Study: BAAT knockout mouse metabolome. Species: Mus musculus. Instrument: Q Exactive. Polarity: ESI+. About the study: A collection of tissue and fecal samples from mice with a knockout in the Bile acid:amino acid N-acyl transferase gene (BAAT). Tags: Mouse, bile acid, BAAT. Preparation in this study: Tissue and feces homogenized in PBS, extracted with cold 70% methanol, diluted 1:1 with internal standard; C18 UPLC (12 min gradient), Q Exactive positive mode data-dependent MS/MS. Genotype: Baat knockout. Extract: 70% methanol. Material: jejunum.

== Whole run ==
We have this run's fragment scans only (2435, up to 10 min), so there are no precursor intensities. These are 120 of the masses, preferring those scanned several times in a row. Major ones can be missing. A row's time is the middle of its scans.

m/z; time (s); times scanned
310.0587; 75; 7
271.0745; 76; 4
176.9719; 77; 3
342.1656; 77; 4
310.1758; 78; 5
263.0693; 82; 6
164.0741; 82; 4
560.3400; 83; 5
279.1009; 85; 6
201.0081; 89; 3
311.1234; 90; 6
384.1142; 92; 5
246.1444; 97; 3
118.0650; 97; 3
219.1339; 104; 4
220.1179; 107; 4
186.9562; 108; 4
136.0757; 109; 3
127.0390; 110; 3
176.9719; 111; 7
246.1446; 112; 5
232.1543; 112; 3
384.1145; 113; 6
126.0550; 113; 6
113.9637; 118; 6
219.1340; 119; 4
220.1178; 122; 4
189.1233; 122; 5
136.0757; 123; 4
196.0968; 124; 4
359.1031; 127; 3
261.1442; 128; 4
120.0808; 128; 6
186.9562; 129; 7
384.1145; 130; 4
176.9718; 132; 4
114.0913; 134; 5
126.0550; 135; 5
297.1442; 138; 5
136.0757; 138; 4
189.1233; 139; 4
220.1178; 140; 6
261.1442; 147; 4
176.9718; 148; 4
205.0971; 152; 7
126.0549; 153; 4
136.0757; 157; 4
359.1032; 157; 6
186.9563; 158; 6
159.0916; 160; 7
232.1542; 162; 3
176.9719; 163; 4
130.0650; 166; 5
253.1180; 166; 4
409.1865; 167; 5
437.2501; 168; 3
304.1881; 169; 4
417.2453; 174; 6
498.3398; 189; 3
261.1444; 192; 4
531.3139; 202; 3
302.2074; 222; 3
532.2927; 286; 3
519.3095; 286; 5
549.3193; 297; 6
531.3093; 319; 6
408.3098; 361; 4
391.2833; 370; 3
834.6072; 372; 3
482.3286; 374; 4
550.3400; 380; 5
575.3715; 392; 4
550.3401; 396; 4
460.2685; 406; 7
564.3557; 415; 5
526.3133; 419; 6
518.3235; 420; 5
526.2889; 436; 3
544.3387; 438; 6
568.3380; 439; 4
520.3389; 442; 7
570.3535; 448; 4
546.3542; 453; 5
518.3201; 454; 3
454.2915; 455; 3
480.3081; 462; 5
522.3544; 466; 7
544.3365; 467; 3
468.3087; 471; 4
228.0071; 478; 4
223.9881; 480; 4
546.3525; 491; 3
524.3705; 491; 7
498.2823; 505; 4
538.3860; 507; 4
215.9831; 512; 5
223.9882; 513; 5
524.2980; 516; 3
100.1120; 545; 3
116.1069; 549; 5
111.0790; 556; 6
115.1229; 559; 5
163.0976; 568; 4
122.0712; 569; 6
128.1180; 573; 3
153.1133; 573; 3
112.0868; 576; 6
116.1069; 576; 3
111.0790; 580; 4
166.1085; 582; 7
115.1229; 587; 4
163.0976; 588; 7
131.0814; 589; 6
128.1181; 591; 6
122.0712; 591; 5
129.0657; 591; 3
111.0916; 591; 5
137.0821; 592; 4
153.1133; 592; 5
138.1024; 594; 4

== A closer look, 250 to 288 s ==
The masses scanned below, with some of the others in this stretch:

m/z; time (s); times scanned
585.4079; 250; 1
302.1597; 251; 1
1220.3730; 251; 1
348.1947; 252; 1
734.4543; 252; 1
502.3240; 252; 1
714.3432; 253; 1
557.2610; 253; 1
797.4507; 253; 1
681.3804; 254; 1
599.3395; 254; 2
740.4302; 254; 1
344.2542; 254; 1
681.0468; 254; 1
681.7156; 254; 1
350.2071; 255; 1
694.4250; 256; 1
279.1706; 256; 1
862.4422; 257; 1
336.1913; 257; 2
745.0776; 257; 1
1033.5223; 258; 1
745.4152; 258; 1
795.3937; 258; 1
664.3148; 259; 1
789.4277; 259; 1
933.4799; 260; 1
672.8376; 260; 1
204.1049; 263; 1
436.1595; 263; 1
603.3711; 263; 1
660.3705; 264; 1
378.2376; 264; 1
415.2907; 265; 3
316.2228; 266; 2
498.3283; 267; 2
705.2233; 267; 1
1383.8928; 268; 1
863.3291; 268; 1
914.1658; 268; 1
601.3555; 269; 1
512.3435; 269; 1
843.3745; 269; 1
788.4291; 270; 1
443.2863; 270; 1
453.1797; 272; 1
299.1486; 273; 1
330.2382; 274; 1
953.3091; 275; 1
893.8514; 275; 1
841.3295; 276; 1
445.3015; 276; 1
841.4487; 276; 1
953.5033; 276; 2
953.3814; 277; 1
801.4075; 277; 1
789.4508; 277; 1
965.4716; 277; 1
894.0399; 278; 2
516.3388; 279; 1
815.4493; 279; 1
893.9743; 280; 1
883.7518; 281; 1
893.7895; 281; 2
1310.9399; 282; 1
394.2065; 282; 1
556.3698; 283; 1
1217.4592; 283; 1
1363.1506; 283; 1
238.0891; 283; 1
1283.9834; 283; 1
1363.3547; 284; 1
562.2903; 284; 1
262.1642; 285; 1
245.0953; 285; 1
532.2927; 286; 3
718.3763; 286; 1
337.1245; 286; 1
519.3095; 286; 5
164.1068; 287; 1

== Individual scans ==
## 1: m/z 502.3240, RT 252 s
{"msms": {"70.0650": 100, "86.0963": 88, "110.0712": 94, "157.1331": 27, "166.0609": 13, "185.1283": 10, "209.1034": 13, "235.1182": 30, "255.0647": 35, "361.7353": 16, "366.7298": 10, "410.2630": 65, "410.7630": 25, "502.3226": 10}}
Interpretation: C23H44N5O7+; most likely C23H43N5O7 as [M+H]+. No structure assigned. A better scan would help confirm this.
Fragment ions:
- 70.0650 = C4H8N+
- 86.0963 = C5H12N+
- 110.0712 = C5H8N3+
- 157.1331 = C8H17N2O+
- 166.0609 = C7H8N3O2+
- 185.1283 = C9H17N2O2+
- 209.1034 = C9H13N4O2+
- 255.0647 = C15H11O4+
- 410.2630 = C21H36N3O5+ (loss of C2H8N2O2)
- 502.3226 = C23H44N5O7+ (precursor)

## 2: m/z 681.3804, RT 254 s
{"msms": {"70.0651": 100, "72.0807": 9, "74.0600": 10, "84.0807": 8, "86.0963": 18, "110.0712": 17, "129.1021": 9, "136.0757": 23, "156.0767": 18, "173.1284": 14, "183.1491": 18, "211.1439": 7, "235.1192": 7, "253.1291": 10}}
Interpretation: Best ion formula, uncertain: C32H53N6O10+. This ion alone may not settle the call.
Fragment ions:
- 70.0651 = C4H8N+
- 72.0807 = C4H10N+
- 74.0600 = C3H8NO+
- 84.0807 = C5H10N+
- 86.0963 = C5H12N+
- 110.0712 = C5H8N3+
- 129.1021 = C6H13N2O+
- 136.0757 = C8H10NO+
- 156.0767 = C6H10N3O2+
- 173.1284 = C8H17N2O2+
- 183.1491 = C10H19N2O+
- 211.1439 = C11H19N2O2+
- 235.1192 = C11H15N4O2+
- 253.1291 = C11H17N4O3+

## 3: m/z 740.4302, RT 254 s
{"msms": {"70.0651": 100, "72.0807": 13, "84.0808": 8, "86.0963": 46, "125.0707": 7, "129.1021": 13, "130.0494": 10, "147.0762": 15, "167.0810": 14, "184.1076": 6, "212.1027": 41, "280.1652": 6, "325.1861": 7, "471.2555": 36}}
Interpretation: By mass alone: 147.0762 C5H11N2O3+, 130.0494 C5H8NO3+, 129.1021 C6H13N2O+, 125.0707 C6H9N2O+, 86.0963 C5H12N+, 84.0808 C5H10N+, 72.0807 C4H10N+, 70.0651 C4H8N+. Possible markers: 86.0963 (leucine or isoleucine immonium), 70.0651 (proline immonium).

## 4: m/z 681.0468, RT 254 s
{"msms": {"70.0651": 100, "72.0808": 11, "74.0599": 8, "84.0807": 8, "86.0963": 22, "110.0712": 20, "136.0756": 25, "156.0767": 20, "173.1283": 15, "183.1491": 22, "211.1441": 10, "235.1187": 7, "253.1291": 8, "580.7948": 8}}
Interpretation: By mass alone: 173.1283 C8H17N2O2+, 156.0767 C6H10N3O2+, 136.0756 C8H10NO+, 110.0712 C5H8N3+, 86.0963 C5H12N+, 84.0807 C5H10N+, 74.0599 C3H8NO+, 72.0808 C4H10N+, 70.0651 C4H8N+. Possible markers: 136.0756 (tyrosine immonium), 110.0712 (histidine immonium), 86.0963 (leucine or isoleucine immonium).

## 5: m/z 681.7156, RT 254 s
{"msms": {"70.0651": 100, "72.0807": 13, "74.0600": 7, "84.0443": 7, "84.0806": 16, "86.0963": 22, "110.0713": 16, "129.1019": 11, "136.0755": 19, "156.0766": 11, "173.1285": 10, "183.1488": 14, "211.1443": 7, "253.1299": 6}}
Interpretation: By mass alone: 173.1285 C8H17N2O2+, 156.0766 C6H10N3O2+, 136.0755 C8H10NO+, 129.1019 C6H13N2O+, 110.0713 C5H8N3+, 86.0963 C5H12N+, 84.0806 C5H10N+, 84.0443 C4H6NO+, 74.0600 C3H8NO+, 72.0807 C4H10N+, 70.0651 C4H8N+. Possible markers: 136.0755 (tyrosine immonium), 110.0713 (histidine immonium), 86.0963 (leucine or isoleucine immonium).

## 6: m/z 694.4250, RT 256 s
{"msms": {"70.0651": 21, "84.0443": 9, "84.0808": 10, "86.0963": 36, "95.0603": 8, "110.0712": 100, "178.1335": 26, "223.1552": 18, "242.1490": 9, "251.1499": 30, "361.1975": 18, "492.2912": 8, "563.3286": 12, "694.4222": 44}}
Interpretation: C32H56N9O8+; most likely C32H55N9O8 as [M+H]+. No structure assigned.
Fragment ions:
- 70.0651 = C4H8N+
- 84.0443 = C4H6NO+
- 84.0808 = C5H10N+
- 86.0963 = C5H12N+
- 95.0603 = C5H7N2+
- 110.0712 = C5H8N3+
- 178.1335 = C10H16N3+
- 223.1552 = C11H19N4O+
- 242.1490 = C11H20N3O3+
- 251.1499 = C12H19N4O2+
- 492.2912 = C23H38N7O5+
- 563.3286 = C26H43N8O6+ (loss of C6H13NO2)
- 694.4222 = C32H56N9O8+ (precursor)

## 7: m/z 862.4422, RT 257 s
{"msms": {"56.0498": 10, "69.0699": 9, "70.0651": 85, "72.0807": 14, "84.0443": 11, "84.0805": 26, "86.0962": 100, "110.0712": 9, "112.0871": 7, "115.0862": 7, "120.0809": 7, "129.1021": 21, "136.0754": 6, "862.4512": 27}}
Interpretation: By mass alone: 136.0754 C8H10NO+, 129.1021 C6H13N2O+, 120.0809 C8H10N+, 115.0862 C5H11N2O+, 110.0712 C5H8N3+, 86.0962 C5H12N+, 84.0805 C5H10N+, 84.0443 C4H6NO+, 72.0807 C4H10N+, 70.0651 C4H8N+, 69.0699 C5H9+, 56.0498 C3H6N+. Possible markers: 86.0962 (leucine or isoleucine immonium), 84.0805 (lysine or pipecolate immonium), 70.0651 (proline immonium).

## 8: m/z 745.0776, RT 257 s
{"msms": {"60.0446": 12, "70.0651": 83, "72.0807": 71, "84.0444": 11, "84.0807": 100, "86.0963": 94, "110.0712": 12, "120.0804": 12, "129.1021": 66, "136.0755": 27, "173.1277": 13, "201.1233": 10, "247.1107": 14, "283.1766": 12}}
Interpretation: By mass alone: 136.0755 C8H10NO+, 129.1021 C6H13N2O+, 120.0804 C8H10N+, 110.0712 C5H8N3+, 86.0963 C5H12N+, 84.0807 C5H10N+, 84.0444 C4H6NO+, 72.0807 C4H10N+, 70.0651 C4H8N+, 60.0446 C2H6NO+. Possible markers: 136.0755 (tyrosine immonium), 86.0963 (leucine or isoleucine immonium), 84.0807 (lysine or pipecolate immonium).

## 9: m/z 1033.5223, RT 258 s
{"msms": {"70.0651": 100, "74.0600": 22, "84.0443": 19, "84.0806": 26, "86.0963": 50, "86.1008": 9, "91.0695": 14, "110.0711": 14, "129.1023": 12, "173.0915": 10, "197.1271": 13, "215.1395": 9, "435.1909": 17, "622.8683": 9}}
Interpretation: Best ion formula, uncertain: C47H73N10O16+. A better scan would help confirm this.
Fragment ions:
- 70.0651 = C4H8N+
- 74.0600 = C3H8NO+
- 84.0443 = C4H6NO+
- 84.0806 = C5H10N+
- 86.0963 = C5H12N+
- 110.0711 = C5H8N3+
- 129.1023 = C6H13N2O+
- 173.0915 = C7H13N2O3+
- 197.1271 = C8H15N5O+•
- 215.1395 = C10H19N2O3+

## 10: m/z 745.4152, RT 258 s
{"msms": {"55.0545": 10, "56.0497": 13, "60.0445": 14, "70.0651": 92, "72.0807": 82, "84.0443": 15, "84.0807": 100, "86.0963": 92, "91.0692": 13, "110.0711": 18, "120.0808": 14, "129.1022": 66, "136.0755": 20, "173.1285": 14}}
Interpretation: By mass alone: 173.1285 C8H17N2O2+, 136.0755 C8H10NO+, 129.1022 C6H13N2O+, 120.0808 C8H10N+, 110.0711 C5H8N3+, 86.0963 C5H12N+, 84.0807 C5H10N+, 84.0443 C4H6NO+, 72.0807 C4H10N+, 70.0651 C4H8N+, 60.0445 C2H6NO+, 56.0497 C3H6N+, 55.0545 C4H7+. Possible markers: 136.0755 (tyrosine immonium), 110.0711 (histidine immonium), 86.0963 (leucine or isoleucine immonium).

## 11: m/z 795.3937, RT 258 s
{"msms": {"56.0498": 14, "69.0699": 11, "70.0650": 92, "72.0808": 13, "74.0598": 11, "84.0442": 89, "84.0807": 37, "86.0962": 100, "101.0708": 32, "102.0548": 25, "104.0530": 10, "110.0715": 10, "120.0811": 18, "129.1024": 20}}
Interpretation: By mass alone: 129.1024 C6H13N2O+, 120.0811 C8H10N+, 102.0548 C4H8NO2+, 101.0708 C4H9N2O+, 86.0962 C5H12N+, 84.0807 C5H10N+, 84.0442 C4H6NO+, 74.0598 C3H8NO+, 72.0808 C4H10N+, 70.0650 C4H8N+, 69.0699 C5H9+, 56.0498 C3H6N+. Possible markers: 120.0811 (phenylalanine immonium), 86.0962 (leucine or isoleucine immonium), 84.0807 (lysine or pipecolate immonium).

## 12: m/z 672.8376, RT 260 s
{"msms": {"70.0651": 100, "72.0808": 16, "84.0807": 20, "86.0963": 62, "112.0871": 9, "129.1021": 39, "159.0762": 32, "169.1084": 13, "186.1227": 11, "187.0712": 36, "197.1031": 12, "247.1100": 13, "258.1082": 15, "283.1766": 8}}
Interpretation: By mass alone: 159.0762 C6H11N2O3+, 129.1021 C6H13N2O+, 86.0963 C5H12N+, 84.0807 C5H10N+, 72.0808 C4H10N+, 70.0651 C4H8N+. Possible markers: 86.0963 (leucine or isoleucine immonium), 84.0807 (lysine or pipecolate immonium), 70.0651 (proline immonium).

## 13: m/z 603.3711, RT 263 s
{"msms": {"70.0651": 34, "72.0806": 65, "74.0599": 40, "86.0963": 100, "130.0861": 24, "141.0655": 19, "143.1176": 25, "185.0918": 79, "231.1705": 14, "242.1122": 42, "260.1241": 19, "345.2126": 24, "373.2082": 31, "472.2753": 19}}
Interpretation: Best ion formula, uncertain: C27H51N6O9+.
Fragment ions:
- 70.0651 = C4H8N+
- 72.0806 = C4H10N+
- 74.0599 = C3H8NO+
- 86.0963 = C5H12N+
- 130.0861 = C6H12NO2+
- 141.0655 = C6H9N2O2+
- 143.1176 = C7H15N2O+
- 185.0918 = C8H13N2O3+
- 231.1705 = C11H23N2O3+
- 260.1241 = C10H18N3O5+
- 345.2126 = C15H29N4O5+
- 373.2082 = C16H29N4O6+
- 472.2753 = C21H38N5O7+ (loss of C6H13NO2)

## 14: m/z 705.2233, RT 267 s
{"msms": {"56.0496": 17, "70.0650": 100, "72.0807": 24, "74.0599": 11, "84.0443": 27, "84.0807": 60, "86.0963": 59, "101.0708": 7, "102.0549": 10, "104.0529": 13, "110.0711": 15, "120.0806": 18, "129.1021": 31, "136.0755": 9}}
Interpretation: By mass alone: 136.0755 C8H10NO+, 129.1021 C6H13N2O+, 120.0806 C8H10N+, 110.0711 C5H8N3+, 102.0549 C4H8NO2+, 101.0708 C4H9N2O+, 86.0963 C5H12N+, 84.0807 C5H10N+, 84.0443 C4H6NO+, 74.0599 C3H8NO+, 72.0807 C4H10N+, 70.0650 C4H8N+, 56.0496 C3H6N+. Possible markers: 120.0806 (phenylalanine immonium), 86.0963 (leucine or isoleucine immonium), 84.0807 (lysine or pipecolate immonium).

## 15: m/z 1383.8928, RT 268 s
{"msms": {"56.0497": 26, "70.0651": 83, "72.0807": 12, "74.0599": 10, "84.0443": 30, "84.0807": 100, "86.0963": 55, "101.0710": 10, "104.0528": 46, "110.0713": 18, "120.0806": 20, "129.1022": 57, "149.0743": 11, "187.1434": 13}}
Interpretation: By mass alone: 129.1022 C6H13N2O+, 120.0806 C8H10N+, 110.0713 C5H8N3+, 101.0710 C4H9N2O+, 86.0963 C5H12N+, 84.0807 C5H10N+, 84.0443 C4H6NO+, 74.0599 C3H8NO+, 72.0807 C4H10N+, 70.0651 C4H8N+, 56.0497 C3H6N+. Possible markers: 120.0806 (phenylalanine immonium), 110.0713 (histidine immonium), 86.0963 (leucine or isoleucine immonium).

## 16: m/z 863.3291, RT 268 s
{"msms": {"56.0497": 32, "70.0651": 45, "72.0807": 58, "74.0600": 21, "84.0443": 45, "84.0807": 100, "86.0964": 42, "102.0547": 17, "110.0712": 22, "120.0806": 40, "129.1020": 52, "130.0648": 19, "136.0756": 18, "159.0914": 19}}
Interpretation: By mass alone: 159.0914 C10H11N2+, 136.0756 C8H10NO+, 130.0648 C9H8N+, 129.1020 C6H13N2O+, 120.0806 C8H10N+, 110.0712 C5H8N3+, 102.0547 C4H8NO2+, 86.0964 C5H12N+, 84.0807 C5H10N+, 84.0443 C4H6NO+, 74.0600 C3H8NO+, 72.0807 C4H10N+, 70.0651 C4H8N+, 56.0497 C3H6N+. Possible markers: 159.0914 (tryptophan immonium), 136.0756 (tyrosine immonium), 130.0648 (indole methylene).

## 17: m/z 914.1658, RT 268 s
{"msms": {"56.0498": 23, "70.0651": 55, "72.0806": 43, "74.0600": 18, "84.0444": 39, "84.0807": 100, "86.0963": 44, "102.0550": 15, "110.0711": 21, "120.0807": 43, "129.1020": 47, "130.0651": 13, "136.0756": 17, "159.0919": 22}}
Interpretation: By mass alone: 159.0919 C10H11N2+, 136.0756 C8H10NO+, 130.0651 C9H8N+, 129.1020 C6H13N2O+, 120.0807 C8H10N+, 110.0711 C5H8N3+, 102.0550 C4H8NO2+, 86.0963 C5H12N+, 84.0807 C5H10N+, 84.0444 C4H6NO+, 74.0600 C3H8NO+, 72.0806 C4H10N+, 70.0651 C4H8N+, 56.0498 C3H6N+. Possible markers: 159.0919 (tryptophan immonium), 136.0756 (tyrosine immonium), 120.0807 (phenylalanine immonium).

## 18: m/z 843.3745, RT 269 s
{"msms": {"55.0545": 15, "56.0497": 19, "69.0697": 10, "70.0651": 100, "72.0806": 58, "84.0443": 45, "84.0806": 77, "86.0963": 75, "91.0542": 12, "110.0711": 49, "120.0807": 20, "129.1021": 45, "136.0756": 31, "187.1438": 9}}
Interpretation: By mass alone: 136.0756 C8H10NO+, 129.1021 C6H13N2O+, 120.0807 C8H10N+, 110.0711 C5H8N3+, 91.0542 C7H7+, 86.0963 C5H12N+, 84.0806 C5H10N+, 84.0443 C4H6NO+, 72.0806 C4H10N+, 70.0651 C4H8N+, 69.0697 C5H9+, 56.0497 C3H6N+, 55.0545 C4H7+. Possible markers: 136.0756 (tyrosine immonium), 120.0807 (phenylalanine immonium), 110.0711 (histidine immonium).

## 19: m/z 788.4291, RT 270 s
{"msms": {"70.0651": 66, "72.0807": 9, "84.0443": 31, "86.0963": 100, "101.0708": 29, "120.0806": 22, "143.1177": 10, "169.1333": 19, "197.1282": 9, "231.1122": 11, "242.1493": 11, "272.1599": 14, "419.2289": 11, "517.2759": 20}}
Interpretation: C37H58N9O10+; most likely C37H57N9O10 as [M+H]+. No structure assigned. Class: Polypeptides.
Fragment ions:
- 70.0651 = C4H8N+
- 72.0807 = C4H10N+
- 84.0443 = C4H6NO+
- 86.0963 = C5H12N+
- 101.0708 = C4H9N2O+
- 120.0806 = C8H10N+
- 143.1177 = C7H15N2O+
- 169.1333 = C9H17N2O+
- 197.1282 = C10H17N2O2+
- 231.1122 = C13H15N2O2+
- 242.1493 = C11H20N3O3+
- 272.1599 = C12H22N3O4+

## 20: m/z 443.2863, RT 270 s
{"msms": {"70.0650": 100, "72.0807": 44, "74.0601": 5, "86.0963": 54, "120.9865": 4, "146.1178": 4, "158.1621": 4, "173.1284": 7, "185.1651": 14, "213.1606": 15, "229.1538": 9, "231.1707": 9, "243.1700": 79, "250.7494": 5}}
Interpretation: C21H39N4O6+; most likely C21H38N4O6 as [M+H]+. No structure assigned. Class: Polypeptides.
Fragment ions:
- 70.0650 = C4H8N+
- 72.0807 = C4H10N+
- 74.0601 = C3H8NO+
- 86.0963 = C5H12N+
- 146.1178 = C7H16NO2+
- 173.1284 = C8H17N2O2+
- 185.1651 = C10H21N2O+
- 229.1538 = C11H21N2O3+
- 231.1707 = C11H23N2O3+
- 243.1700 = C12H23N2O3+

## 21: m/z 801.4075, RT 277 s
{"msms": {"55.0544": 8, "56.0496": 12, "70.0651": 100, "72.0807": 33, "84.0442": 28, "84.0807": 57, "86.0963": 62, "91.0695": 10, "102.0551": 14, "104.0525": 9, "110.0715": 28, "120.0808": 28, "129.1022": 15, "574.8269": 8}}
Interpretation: By mass alone: 129.1022 C6H13N2O+, 120.0808 C8H10N+, 102.0551 C4H8NO2+, 86.0963 C5H12N+, 84.0807 C5H10N+, 84.0442 C4H6NO+, 72.0807 C4H10N+, 70.0651 C4H8N+, 56.0496 C3H6N+, 55.0544 C4H7+. Possible markers: 120.0808 (phenylalanine immonium), 86.0963 (leucine or isoleucine immonium), 84.0807 (lysine or pipecolate immonium).

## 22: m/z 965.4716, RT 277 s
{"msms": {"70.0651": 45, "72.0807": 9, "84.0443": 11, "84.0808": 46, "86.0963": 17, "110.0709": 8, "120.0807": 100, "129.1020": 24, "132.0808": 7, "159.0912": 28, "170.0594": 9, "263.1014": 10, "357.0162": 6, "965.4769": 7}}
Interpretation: Best ion formula, uncertain: C46H65N10O13+.
Fragment ions:
- 70.0651 = C4H8N+
- 72.0807 = C4H10N+
- 84.0443 = C4H6NO+
- 84.0808 = C5H10N+
- 86.0963 = C5H12N+
- 110.0709 = C5H8N3+
- 120.0807 = C8H10N+
- 129.1020 = C6H13N2O+
- 132.0808 = C9H10N+
- 159.0912 = C10H11N2+
- 170.0594 = C11H8NO+
- 263.1014 = C13H15N2O4+
- 965.4769 = C46H65N10O13+ (precursor)

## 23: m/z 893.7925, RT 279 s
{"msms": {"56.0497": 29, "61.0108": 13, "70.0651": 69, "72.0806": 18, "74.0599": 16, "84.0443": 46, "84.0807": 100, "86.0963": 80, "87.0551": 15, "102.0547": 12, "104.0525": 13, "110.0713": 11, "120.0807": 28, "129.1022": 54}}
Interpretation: By mass alone: 129.1022 C6H13N2O+, 120.0807 C8H10N+, 110.0713 C5H8N3+, 102.0547 C4H8NO2+, 87.0551 C3H7N2O+, 86.0963 C5H12N+, 84.0807 C5H10N+, 84.0443 C4H6NO+, 74.0599 C3H8NO+, 72.0806 C4H10N+, 70.0651 C4H8N+, 56.0497 C3H6N+. Possible markers: 120.0807 (phenylalanine immonium), 86.0963 (leucine or isoleucine immonium), 84.0807 (lysine or pipecolate immonium).

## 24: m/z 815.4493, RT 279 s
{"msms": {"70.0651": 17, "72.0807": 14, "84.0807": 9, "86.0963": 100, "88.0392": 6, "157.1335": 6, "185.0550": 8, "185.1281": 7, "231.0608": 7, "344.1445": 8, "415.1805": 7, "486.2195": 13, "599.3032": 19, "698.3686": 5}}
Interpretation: By mass alone: 157.1335 C8H17N2O+, 88.0392 C3H6NO2+, 86.0963 C5H12N+, 84.0807 C5H10N+, 72.0807 C4H10N+, 70.0651 C4H8N+. Possible markers: 86.0963 (leucine or isoleucine immonium), 70.0651 (proline immonium).

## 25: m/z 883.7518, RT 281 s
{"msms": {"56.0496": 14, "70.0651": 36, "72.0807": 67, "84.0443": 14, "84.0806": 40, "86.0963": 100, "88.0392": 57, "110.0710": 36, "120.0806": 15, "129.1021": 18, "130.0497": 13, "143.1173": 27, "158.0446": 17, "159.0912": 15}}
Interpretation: By mass alone: 159.0912 C10H11N2+, 130.0497 C5H8NO3+, 129.1021 C6H13N2O+, 120.0806 C8H10N+, 110.0710 C5H8N3+, 88.0392 C3H6NO2+, 86.0963 C5H12N+, 84.0806 C5H10N+, 84.0443 C4H6NO+, 72.0807 C4H10N+, 70.0651 C4H8N+, 56.0496 C3H6N+. Possible markers: 159.0912 (tryptophan immonium), 110.0710 (histidine immonium), 86.0963 (leucine or isoleucine immonium).

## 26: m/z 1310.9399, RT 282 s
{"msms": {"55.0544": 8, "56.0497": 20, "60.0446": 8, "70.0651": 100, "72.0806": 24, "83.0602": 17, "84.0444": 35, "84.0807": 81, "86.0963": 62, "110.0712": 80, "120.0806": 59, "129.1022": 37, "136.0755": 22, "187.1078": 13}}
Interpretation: By mass alone: 136.0755 C8H10NO+, 129.1022 C6H13N2O+, 120.0806 C8H10N+, 110.0712 C5H8N3+, 86.0963 C5H12N+, 84.0807 C5H10N+, 84.0444 C4H6NO+, 83.0602 C4H7N2+, 72.0806 C4H10N+, 70.0651 C4H8N+, 60.0446 C2H6NO+, 56.0497 C3H6N+, 55.0544 C4H7+. Possible markers: 136.0755 (tyrosine immonium), 120.0806 (phenylalanine immonium), 110.0712 (histidine immonium).

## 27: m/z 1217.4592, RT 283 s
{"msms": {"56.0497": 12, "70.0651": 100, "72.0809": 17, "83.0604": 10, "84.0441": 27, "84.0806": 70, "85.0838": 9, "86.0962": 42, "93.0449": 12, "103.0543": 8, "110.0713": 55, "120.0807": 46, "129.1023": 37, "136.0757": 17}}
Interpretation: By mass alone: 136.0757 C8H10NO+, 129.1023 C6H13N2O+, 120.0807 C8H10N+, 110.0713 C5H8N3+, 103.0543 C8H7+, 93.0449 C5H5N2+, 86.0962 C5H12N+, 84.0806 C5H10N+, 84.0441 C4H6NO+, 83.0604 C4H7N2+, 72.0809 C4H10N+, 70.0651 C4H8N+, 56.0497 C3H6N+. Possible markers: 136.0757 (tyrosine immonium), 120.0807 (phenylalanine immonium), 110.0713 (histidine immonium).

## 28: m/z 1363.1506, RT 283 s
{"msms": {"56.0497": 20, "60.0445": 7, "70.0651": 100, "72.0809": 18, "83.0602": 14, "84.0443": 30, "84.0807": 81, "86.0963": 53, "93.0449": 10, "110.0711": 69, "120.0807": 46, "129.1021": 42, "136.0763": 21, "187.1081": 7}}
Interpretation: By mass alone: 129.1021 C6H13N2O+, 120.0807 C8H10N+, 110.0711 C5H8N3+, 93.0449 C5H5N2+, 86.0963 C5H12N+, 84.0807 C5H10N+, 84.0443 C4H6NO+, 83.0602 C4H7N2+, 72.0809 C4H10N+, 70.0651 C4H8N+, 60.0445 C2H6NO+, 56.0497 C3H6N+. Possible markers: 120.0807 (phenylalanine immonium), 110.0711 (histidine immonium), 86.0963 (leucine or isoleucine immonium).

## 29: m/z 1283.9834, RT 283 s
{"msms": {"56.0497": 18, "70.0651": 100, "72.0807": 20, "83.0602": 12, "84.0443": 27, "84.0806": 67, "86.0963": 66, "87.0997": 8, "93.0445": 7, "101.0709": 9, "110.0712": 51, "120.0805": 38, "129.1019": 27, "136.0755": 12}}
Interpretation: By mass alone: 136.0755 C8H10NO+, 129.1019 C6H13N2O+, 120.0805 C8H10N+, 110.0712 C5H8N3+, 101.0709 C4H9N2O+, 93.0445 C5H5N2+, 86.0963 C5H12N+, 84.0806 C5H10N+, 84.0443 C4H6NO+, 83.0602 C4H7N2+, 72.0807 C4H10N+, 70.0651 C4H8N+, 56.0497 C3H6N+. Possible markers: 120.0805 (phenylalanine immonium), 110.0712 (histidine immonium), 86.0963 (leucine or isoleucine immonium).

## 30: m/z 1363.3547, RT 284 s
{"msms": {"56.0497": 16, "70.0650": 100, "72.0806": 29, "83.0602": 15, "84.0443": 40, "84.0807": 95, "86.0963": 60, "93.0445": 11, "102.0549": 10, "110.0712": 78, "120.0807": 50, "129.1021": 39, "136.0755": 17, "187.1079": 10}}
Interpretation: By mass alone: 136.0755 C8H10NO+, 129.1021 C6H13N2O+, 120.0807 C8H10N+, 110.0712 C5H8N3+, 102.0549 C4H8NO2+, 93.0445 C5H5N2+, 86.0963 C5H12N+, 84.0807 C5H10N+, 84.0443 C4H6NO+, 83.0602 C4H7N2+, 72.0806 C4H10N+, 70.0650 C4H8N+, 56.0497 C3H6N+. Possible markers: 136.0755 (tyrosine immonium), 120.0807 (phenylalanine immonium), 110.0712 (histidine immonium).

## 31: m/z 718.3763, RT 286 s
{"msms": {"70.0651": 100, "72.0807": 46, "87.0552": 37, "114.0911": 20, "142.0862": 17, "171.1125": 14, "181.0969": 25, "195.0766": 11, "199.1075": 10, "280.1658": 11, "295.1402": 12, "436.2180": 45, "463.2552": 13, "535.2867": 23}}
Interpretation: C34H52N7O10+; most likely C34H51N7O10 as [M+H]+. No structure assigned.
Fragment ions:
- 70.0651 = C4H8N+
- 72.0807 = C4H10N+
- 87.0552 = C3H7N2O+
- 114.0911 = C6H12NO+
- 142.0862 = C7H12NO2+
- 171.1125 = C8H15N2O2+
- 181.0969 = C9H13N2O2+
- 195.0766 = C9H11N2O3+
- 199.1075 = C9H15N2O3+
- 280.1658 = C14H22N3O3+
- 295.1402 = C13H19N4O4+
- 535.2867 = C25H39N6O7+ (loss of C9H13NO3)
Chance of each structure for C34H51N7O10 [M+H]+:
- CC(=O)NC(C(=O)NC(CC(N)=O)C(=O)N1CCCC1C(=O)NC(C(=O)NC(C(=O)NC(Cc1ccccc1)C(=O)O)C(C)C)C(C)O)C(C)C (in silico) (18%)
- not listed (82%)

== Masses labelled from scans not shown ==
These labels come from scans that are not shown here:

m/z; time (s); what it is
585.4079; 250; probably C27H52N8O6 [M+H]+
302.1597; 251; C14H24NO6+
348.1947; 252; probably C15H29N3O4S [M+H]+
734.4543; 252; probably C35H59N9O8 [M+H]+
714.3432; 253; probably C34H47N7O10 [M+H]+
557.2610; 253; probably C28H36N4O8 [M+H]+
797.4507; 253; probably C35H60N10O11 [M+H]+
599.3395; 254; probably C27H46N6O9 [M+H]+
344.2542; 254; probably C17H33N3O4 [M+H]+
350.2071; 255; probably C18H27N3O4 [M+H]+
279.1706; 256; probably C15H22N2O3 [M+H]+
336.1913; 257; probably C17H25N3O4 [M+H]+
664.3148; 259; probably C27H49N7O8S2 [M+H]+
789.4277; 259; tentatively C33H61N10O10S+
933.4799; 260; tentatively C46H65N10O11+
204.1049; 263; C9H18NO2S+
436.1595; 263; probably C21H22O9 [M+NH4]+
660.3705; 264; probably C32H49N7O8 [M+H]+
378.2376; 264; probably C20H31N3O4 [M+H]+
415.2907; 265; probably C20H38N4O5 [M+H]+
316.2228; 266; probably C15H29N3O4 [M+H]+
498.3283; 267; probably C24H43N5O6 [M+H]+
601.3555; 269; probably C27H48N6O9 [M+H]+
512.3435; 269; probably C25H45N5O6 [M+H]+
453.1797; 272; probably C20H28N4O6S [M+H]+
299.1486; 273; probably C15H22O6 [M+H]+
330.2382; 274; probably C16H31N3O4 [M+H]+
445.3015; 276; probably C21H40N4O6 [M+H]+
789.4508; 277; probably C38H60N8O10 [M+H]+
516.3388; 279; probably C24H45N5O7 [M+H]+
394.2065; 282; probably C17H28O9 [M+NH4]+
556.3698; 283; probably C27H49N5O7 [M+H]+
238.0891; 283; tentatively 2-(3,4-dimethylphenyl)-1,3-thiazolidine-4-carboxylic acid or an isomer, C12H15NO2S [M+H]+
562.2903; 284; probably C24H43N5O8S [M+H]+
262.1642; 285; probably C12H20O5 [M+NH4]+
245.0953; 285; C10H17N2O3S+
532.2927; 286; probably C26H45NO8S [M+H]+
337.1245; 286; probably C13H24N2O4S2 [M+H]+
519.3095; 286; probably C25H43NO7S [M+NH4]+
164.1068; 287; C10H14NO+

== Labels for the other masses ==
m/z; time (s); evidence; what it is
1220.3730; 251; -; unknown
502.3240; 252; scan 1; probably C23H43N5O7 [M+H]+
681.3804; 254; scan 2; tentatively C32H53N6O10+
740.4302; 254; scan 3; unknown
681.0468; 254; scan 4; unknown
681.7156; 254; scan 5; unknown
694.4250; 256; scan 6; probably C32H55N9O8 [M+H]+
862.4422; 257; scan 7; unknown
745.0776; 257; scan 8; unknown
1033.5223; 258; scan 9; tentatively C47H73N10O16+
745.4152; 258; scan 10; unknown
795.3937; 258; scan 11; unknown
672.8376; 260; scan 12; unknown
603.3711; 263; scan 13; tentatively C27H51N6O9+
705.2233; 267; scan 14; unknown
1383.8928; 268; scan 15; unknown
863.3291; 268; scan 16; unknown
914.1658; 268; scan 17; unknown
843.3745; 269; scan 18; unknown
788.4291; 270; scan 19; probably C37H57N9O10 [M+H]+
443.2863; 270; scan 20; probably C21H38N4O6 [M+H]+
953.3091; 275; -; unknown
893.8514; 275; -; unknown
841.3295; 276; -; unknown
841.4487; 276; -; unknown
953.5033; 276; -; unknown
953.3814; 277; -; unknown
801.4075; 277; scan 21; unknown
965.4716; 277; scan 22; tentatively C46H65N10O13+
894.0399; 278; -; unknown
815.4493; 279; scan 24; unknown
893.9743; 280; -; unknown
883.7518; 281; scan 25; unknown
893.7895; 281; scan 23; unknown
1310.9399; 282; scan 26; unknown
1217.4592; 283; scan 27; unknown
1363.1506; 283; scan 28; unknown
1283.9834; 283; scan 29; unknown
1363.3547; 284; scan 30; unknown
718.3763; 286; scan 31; probably C34H51N7O10 [M+H]+